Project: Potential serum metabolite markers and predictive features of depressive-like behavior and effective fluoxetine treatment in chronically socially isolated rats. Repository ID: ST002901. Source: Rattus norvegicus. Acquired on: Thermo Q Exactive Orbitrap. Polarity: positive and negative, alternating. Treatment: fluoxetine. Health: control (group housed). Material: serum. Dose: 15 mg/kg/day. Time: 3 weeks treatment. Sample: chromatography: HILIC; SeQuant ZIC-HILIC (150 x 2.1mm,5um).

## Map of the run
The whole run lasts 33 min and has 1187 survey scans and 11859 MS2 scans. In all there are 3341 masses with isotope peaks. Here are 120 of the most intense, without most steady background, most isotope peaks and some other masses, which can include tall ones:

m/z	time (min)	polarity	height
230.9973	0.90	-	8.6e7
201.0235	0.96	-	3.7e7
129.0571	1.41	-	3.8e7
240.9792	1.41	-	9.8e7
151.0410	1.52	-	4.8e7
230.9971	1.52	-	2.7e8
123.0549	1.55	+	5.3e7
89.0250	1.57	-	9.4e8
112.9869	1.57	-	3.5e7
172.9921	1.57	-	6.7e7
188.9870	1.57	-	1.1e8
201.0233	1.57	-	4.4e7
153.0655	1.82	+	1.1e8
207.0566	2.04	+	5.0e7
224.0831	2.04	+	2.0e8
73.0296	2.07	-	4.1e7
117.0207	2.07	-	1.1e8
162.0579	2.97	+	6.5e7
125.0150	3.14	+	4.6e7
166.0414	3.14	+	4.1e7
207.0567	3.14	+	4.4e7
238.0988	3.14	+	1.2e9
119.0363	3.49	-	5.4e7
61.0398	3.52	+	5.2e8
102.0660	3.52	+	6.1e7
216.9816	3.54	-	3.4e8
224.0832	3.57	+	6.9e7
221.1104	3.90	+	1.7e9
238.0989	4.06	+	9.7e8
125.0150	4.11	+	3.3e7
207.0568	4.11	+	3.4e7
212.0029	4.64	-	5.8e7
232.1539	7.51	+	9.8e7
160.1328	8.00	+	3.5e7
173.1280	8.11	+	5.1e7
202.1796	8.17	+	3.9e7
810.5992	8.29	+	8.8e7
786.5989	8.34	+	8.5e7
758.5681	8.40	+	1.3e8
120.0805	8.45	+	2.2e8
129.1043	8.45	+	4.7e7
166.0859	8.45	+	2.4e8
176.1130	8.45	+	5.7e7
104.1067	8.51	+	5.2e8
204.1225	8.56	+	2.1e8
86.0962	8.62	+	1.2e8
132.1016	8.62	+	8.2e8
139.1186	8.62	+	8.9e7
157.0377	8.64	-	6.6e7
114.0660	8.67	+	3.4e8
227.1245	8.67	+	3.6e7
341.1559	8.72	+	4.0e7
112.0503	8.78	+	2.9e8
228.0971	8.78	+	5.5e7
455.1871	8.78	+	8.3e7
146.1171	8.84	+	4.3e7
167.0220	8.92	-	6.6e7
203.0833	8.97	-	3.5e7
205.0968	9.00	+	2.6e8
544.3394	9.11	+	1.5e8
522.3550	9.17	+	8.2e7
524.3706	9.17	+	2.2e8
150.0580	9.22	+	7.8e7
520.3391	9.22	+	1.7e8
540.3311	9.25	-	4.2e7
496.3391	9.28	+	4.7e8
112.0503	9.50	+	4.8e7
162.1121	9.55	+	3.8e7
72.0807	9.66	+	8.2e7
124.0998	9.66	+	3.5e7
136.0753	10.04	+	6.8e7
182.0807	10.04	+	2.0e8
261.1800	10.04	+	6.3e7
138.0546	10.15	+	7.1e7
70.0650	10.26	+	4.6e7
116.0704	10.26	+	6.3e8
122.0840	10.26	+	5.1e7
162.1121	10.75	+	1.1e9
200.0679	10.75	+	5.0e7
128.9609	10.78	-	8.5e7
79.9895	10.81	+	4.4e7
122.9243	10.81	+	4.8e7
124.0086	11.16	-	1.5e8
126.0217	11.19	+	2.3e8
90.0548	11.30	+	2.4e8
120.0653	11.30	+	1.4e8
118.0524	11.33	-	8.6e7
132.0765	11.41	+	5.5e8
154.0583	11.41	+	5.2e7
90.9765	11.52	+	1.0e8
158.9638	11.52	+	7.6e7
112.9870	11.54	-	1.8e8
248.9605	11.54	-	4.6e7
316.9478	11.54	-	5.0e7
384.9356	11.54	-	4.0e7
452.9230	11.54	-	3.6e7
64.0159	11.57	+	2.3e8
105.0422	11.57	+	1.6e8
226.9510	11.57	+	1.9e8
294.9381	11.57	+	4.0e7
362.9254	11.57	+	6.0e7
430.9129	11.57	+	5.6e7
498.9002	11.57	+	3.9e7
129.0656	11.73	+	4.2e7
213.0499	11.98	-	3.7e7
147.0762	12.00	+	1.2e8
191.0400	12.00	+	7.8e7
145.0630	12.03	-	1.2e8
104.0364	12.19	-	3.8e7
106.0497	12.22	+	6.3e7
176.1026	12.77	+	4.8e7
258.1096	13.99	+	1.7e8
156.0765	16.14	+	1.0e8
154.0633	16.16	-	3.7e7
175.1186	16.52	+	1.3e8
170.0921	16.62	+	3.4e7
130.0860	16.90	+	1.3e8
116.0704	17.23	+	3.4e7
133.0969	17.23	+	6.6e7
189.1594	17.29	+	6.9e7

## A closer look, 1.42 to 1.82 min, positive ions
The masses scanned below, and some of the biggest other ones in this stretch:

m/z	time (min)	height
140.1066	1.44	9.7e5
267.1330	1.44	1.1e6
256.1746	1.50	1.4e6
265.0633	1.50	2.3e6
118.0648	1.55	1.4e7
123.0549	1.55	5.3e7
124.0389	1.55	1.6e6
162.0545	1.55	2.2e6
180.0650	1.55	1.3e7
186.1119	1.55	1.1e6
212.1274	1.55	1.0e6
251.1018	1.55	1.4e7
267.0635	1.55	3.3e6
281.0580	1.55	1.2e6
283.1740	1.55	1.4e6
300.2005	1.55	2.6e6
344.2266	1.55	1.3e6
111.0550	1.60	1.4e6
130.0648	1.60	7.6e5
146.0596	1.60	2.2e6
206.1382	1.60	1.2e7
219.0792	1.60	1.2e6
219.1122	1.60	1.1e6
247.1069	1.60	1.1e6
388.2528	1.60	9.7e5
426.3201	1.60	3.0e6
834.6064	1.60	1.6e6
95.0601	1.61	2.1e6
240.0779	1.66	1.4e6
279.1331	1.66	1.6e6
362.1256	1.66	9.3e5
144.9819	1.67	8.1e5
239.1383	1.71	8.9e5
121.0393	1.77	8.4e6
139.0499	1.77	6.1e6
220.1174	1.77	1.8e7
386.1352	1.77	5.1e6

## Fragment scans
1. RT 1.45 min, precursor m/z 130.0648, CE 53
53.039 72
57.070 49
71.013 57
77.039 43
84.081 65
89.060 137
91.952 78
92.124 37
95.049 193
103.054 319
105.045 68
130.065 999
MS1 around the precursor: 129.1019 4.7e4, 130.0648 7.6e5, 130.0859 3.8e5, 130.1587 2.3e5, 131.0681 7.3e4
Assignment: Composition C9H8N+; not identified further.

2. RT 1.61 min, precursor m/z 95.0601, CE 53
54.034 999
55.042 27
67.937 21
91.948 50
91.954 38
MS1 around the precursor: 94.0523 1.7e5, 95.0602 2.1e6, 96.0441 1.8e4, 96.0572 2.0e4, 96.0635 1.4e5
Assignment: Composition C5H7N2+; not identified further.
Annotated peaks: 54.034: C3H4N+ loss of C2H3N

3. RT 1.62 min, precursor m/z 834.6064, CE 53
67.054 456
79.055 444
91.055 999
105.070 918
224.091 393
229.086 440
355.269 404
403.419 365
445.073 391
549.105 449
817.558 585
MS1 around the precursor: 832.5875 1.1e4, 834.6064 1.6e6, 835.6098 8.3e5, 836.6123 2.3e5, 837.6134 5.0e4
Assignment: Likely cholic acid, CC(CCC(=O)O)C1CCC2C3C(O)CC4CC(O)CCC4(C)C3CC(O)C12C or a close isomer (C24H40O5, [2M+NH4]+). Another ion of the same compound would help confirm this.
Annotated peaks: 67.054: C5H7+ | 79.055: C6H7+ | 91.055: C7H7+ | 105.070: C8H9+ | 229.086: C14H13O3+

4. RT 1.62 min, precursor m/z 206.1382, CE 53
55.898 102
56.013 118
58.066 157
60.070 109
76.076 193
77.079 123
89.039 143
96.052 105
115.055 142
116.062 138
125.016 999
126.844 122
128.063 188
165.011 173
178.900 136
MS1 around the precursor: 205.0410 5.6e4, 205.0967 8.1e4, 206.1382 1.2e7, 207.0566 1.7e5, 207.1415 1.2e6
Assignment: Composition C9H20NO4+; not identified further. A better scan would help confirm this. Some main peaks are unassigned, so the spectrum may be mixed.

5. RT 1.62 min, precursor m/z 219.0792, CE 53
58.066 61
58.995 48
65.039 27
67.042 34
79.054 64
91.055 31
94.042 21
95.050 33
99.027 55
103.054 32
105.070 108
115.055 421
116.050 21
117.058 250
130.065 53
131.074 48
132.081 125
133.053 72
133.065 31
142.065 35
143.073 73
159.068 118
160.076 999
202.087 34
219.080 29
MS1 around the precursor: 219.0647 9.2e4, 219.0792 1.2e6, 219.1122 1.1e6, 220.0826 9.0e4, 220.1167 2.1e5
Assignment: Best ion formula, uncertain: C8H15N2O3S+. This spectrum alone may not be enough to confirm it. Some main peaks are unassigned, so the spectrum may be mixed. The spectrum may be mixed.

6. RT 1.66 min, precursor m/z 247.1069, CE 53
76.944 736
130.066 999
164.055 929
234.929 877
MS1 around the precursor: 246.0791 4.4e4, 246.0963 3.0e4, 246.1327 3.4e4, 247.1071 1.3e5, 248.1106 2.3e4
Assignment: Best ion formula, uncertain: C13H15N2O3+. Some main peaks are unassigned, so the spectrum may be mixed.

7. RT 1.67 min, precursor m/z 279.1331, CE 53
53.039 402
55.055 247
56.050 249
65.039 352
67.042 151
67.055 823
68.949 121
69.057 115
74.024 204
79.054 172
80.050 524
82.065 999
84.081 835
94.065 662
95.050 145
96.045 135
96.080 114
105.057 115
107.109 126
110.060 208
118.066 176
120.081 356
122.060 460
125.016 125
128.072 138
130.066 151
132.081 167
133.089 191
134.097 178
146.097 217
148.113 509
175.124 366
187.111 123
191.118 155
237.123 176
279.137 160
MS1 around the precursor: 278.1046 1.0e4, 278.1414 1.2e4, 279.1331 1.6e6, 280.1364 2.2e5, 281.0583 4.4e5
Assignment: Best ion formula, uncertain: C14H19N2O4+. Another ion of the same compound would help confirm this.
Annotated peaks: 53.039: C4H5+ | 55.055: C4H7+ | 56.050: C3H6N+ | 65.039: C5H5+ | 67.055: C5H7+ | 74.024: C2H4NO2+ | 79.054: C6H7+ | 80.050: C5H6N+ | 82.065: C5H8N+ | 84.081: C5H10N+ | 94.065: C6H8N+ | 95.050: C6H7O+ | 96.045: C5H6NO+ | 96.080: C6H10N+ | 105.057: C7H7N+• | 110.060: C6H8NO+ | 118.066: C8H8N+ | 120.081: C8H10N+ | 122.060: C7H8NO+ | 128.072: C6H10NO2+ | 130.066: C9H8N+ | 132.081: C9H10N+ | 133.089: C9H11N+• | 134.097: C9H12N+ | 146.097: C10H12N+ | 148.113: C10H14N+ | 175.124: C11H15N2+ | 191.118: C11H15N2O+ loss of C3H4O3 | 279.137: C14H19N2O4+ precursor

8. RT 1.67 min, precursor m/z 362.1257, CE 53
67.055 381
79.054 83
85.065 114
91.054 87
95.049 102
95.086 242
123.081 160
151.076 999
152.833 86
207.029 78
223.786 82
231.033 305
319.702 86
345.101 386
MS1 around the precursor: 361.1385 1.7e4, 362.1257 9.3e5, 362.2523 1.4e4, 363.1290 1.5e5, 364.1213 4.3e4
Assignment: [M+NH4]+ of C15H20O7S; best candidate, uncertain: gamma-CEHC sulfate, Cc1c(OS(=O)(=O)O)cc2c(c1C)OC(C)(CCC(=O)O)CC2.
Annotated peaks: 67.055: C5H7+ | 79.054: C6H7+ | 85.065: C5H9O+ | 91.054: C7H7+ | 95.049: C6H7O+ | 95.086: C7H11+ | 123.081: C8H11O+ | 151.076: C9H11O2+ | 231.033: C9H11O5S+ | 345.101: C15H21O7S+ loss of NH3
Possible structures for C15H20O7S [M+NH4]+ (probability): 52% gamma-CEHC sulfate, Cc1c(OS(=O)(=O)O)cc2c(c1C)OC(C)(CCC(=O)O)CC2 | 48% something else

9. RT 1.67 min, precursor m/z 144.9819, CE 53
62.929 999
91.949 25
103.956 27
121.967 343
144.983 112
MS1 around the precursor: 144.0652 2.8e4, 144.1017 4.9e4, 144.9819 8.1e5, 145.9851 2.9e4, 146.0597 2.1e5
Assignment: Likely inorganic or metal-containing ion.

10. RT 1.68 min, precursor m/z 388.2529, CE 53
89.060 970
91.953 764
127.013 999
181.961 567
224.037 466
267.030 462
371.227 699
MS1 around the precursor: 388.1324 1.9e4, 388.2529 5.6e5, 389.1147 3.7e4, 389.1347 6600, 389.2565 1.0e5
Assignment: Best ion formula, uncertain: C16H38NO9+. Some main peaks are unassigned, so the spectrum may be mixed.

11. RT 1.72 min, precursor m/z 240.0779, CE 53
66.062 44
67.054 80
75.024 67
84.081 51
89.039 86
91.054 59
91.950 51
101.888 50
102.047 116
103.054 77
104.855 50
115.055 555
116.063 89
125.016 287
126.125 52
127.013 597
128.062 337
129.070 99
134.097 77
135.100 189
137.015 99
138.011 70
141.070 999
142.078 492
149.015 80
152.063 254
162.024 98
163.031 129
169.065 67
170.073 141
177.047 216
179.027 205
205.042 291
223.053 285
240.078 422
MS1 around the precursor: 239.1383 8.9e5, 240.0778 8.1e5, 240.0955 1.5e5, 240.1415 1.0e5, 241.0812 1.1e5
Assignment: [M+H]+ of C12H14ClNO2; best candidate, uncertain: Hydroxynorketamine, NC1(c2ccccc2Cl)CCCC(O)C1=O.
Annotated peaks: 67.054: C5H7+ | 84.081: C5H10N+ | 89.039: C7H5+ | 91.054: C7H7+ | 102.047: C8H6+• | 103.054: C8H7+ | 115.055: C9H7+ | 125.016: C7H6Cl+ | 128.062: C10H8+• | 129.070: C10H9+ | 134.097: C9H12N+ | 137.015: C8H6Cl+ | 138.011: C7H5ClN+ | 141.070: C11H9+ | 142.078: C11H10+• | 149.015: C9H6Cl+ loss of C3H9NO2 | 152.063: C12H8+• | 163.031: C10H8Cl+ loss of C2H7NO2 | 170.073: C9H13ClN+ loss of C3H2O2 | 177.047: C11H10Cl+ loss of CH5NO2 | 179.027: C10H8ClO+ loss of C2H7NO | 205.042: C12H10ClO+ loss of H2O + NH3 | 223.053: C12H12ClO2+ loss of NH3 | 240.078: C12H15ClNO2+ precursor
Possible structures for C12H14ClNO2 [M+H]+ (probability): 63% Hydroxynorketamine, NC1(c2ccccc2Cl)CCCC(O)C1=O | 7% 2-amino-2-(2-chlorophenyl)-5-hydroxycyclohexan-1-one, NC1(c2ccccc2Cl)CCC(O)CC1=O | 30% something else

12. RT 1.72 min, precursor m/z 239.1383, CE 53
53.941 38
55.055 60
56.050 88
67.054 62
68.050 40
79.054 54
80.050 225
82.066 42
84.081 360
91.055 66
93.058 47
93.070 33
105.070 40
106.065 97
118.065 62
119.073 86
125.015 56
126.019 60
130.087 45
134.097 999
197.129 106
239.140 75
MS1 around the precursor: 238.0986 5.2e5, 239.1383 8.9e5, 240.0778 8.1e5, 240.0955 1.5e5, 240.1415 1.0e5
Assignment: Likely formula C12H18N2O3 ([M+H]+, ion C12H19N2O3+).
Annotated peaks: 55.055: C4H7+ | 56.050: C3H6N+ | 67.054: C5H7+ | 68.050: C4H6N+ | 79.054: C6H7+ | 80.050: C5H6N+ | 82.066: C5H8N+ | 84.081: C5H10N+ | 91.055: C7H7+ | 105.070: C8H9+ | 106.065: C7H8N+ | 118.065: C8H8N+ | 126.019: C5H4NO3+ | 130.087: C6H12NO2+ | 134.097: C9H12N+ | 197.129: C10H17N2O2+ loss of C2H2O | 239.140: C12H19N2O3+ precursor

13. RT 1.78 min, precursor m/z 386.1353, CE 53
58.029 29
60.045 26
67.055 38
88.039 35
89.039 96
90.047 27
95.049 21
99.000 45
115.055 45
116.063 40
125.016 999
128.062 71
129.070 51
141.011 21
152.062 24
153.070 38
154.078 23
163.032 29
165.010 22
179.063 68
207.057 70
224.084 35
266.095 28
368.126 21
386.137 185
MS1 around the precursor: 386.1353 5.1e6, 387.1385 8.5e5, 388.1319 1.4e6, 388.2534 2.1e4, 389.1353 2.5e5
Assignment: Formula candidates: C17H25NO7P+, score 0.71; C18H25ClNO6+, score 0.18. If right, neutral C17H24NO7P, [M+H]+. Assuming C17H25NO7P+: fragment formulas: 129.070 C10H9+, 115.055 C9H7+, 89.039 C7H5+. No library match.

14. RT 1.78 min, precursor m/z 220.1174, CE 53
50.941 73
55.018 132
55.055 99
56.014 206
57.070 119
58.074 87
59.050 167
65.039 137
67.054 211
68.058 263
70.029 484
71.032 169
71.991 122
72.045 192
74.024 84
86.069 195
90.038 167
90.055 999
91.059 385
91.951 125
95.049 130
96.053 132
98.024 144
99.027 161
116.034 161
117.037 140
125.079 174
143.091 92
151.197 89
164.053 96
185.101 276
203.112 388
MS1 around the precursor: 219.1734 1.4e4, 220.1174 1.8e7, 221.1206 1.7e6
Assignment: Likely pantothenic acid, CC(C)(CO)C(O)C(=O)NCCC(=O)O (C9H17NO5, [M+H]+).
Annotated peaks: 55.018: C3H3O+ | 55.055: C4H7+ | 56.014: C2H2NO+ | 57.070: C4H9+ | 59.050: C3H7O+ | 65.039: C5H5+ | 67.054: C5H7+ | 70.029: C3H4NO+ | 72.045: C3H6NO+ | 74.024: C2H4NO2+ | 90.055: C3H8NO2+ | 95.049: C6H7O+ | 98.024: C4H4NO2+ | 116.034: C4H6NO3+
Possible structures for C9H17NO5 [M+H]+ (probability): 78% pantothenic acid, CC(C)(CO)C(O)C(=O)NCCC(=O)O | 3% 3-[(2,4-dihydroxy-4-methylpentanoyl)amino]propanoic acid, CC(C)(O)CC(O)C(=O)NCCC(=O)O | 19% something else

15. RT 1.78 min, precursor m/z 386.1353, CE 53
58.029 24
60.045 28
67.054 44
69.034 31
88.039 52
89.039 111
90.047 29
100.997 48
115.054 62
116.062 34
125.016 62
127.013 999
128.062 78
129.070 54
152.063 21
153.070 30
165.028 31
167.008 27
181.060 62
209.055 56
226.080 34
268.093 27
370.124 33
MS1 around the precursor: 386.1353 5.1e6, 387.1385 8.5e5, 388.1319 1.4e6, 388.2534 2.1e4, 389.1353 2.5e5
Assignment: No confident formula. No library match.

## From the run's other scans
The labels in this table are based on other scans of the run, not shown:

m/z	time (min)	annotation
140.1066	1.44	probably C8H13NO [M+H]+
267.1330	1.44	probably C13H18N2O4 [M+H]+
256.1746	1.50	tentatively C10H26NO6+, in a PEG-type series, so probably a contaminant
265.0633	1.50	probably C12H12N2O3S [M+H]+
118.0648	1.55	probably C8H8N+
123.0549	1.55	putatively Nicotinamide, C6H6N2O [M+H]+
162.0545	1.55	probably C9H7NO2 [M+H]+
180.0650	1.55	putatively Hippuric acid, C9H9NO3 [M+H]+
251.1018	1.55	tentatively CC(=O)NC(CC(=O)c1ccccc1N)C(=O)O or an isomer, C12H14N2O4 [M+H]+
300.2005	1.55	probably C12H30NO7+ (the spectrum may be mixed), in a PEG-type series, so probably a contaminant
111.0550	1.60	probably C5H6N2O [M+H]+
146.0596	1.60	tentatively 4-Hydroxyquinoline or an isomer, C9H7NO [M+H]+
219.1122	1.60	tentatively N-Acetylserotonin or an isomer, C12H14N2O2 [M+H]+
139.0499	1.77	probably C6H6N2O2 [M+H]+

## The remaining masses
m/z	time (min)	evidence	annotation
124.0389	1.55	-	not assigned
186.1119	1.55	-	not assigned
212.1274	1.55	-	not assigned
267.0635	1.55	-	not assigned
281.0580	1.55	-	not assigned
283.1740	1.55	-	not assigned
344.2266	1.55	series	likely a PEG-type polymer or detergent, in a series 44.026 Da apart in neutral mass
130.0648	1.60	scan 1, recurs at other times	probably C9H8N+ (perhaps background, or a peak's tail)
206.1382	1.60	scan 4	probably C9H20NO4+ (the spectrum may be mixed)
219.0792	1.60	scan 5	tentatively C8H15N2O3S+ (the spectrum may be mixed)
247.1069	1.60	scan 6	tentatively C13H15N2O3+ (the spectrum may be mixed)
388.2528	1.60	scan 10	tentatively C16H38NO9+ (the spectrum may be mixed), in a PEG-type series, so probably a contaminant
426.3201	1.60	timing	probably [M+NH4]+ of the molecule that gives 834.6064 (likely cholic acid or an isomer)
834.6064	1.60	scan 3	likely cholic acid or an isomer, C24H40O5 [2M+NH4]+
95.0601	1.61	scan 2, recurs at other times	C5H7N2+ (perhaps background, or a peak's tail)
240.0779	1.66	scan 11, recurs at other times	tentatively Hydroxynorketamine, C12H14ClNO2 [M+H]+ (perhaps background, or a peak's tail)
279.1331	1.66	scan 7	tentatively C14H19N2O4+
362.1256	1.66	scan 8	tentatively gamma-CEHC sulfate, C15H20O7S [M+NH4]+
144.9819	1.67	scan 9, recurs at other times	probably an inorganic or metal-containing ion (perhaps background, or a peak's tail)
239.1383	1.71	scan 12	probably C12H18N2O3 [M+H]+
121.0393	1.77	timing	probably [M+H-H2O]+ of the molecule that gives 139.0499 (C6H6N2O2)
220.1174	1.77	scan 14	likely pantothenic acid, C9H17NO5 [M+H]+
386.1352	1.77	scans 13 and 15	not assigned

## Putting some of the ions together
- At 1.60 min, 2 masses probably come from one molecule, likely cholic acid or an isomer (C24H40O5): 834.6064 [2M+NH4]+ and 426.3201 [M+NH4]+.
- At 1.77 min, 2 masses probably come from one molecule, C6H6N2O2: 139.0499 [M+H]+ and 121.0393 [M+H-H2O]+.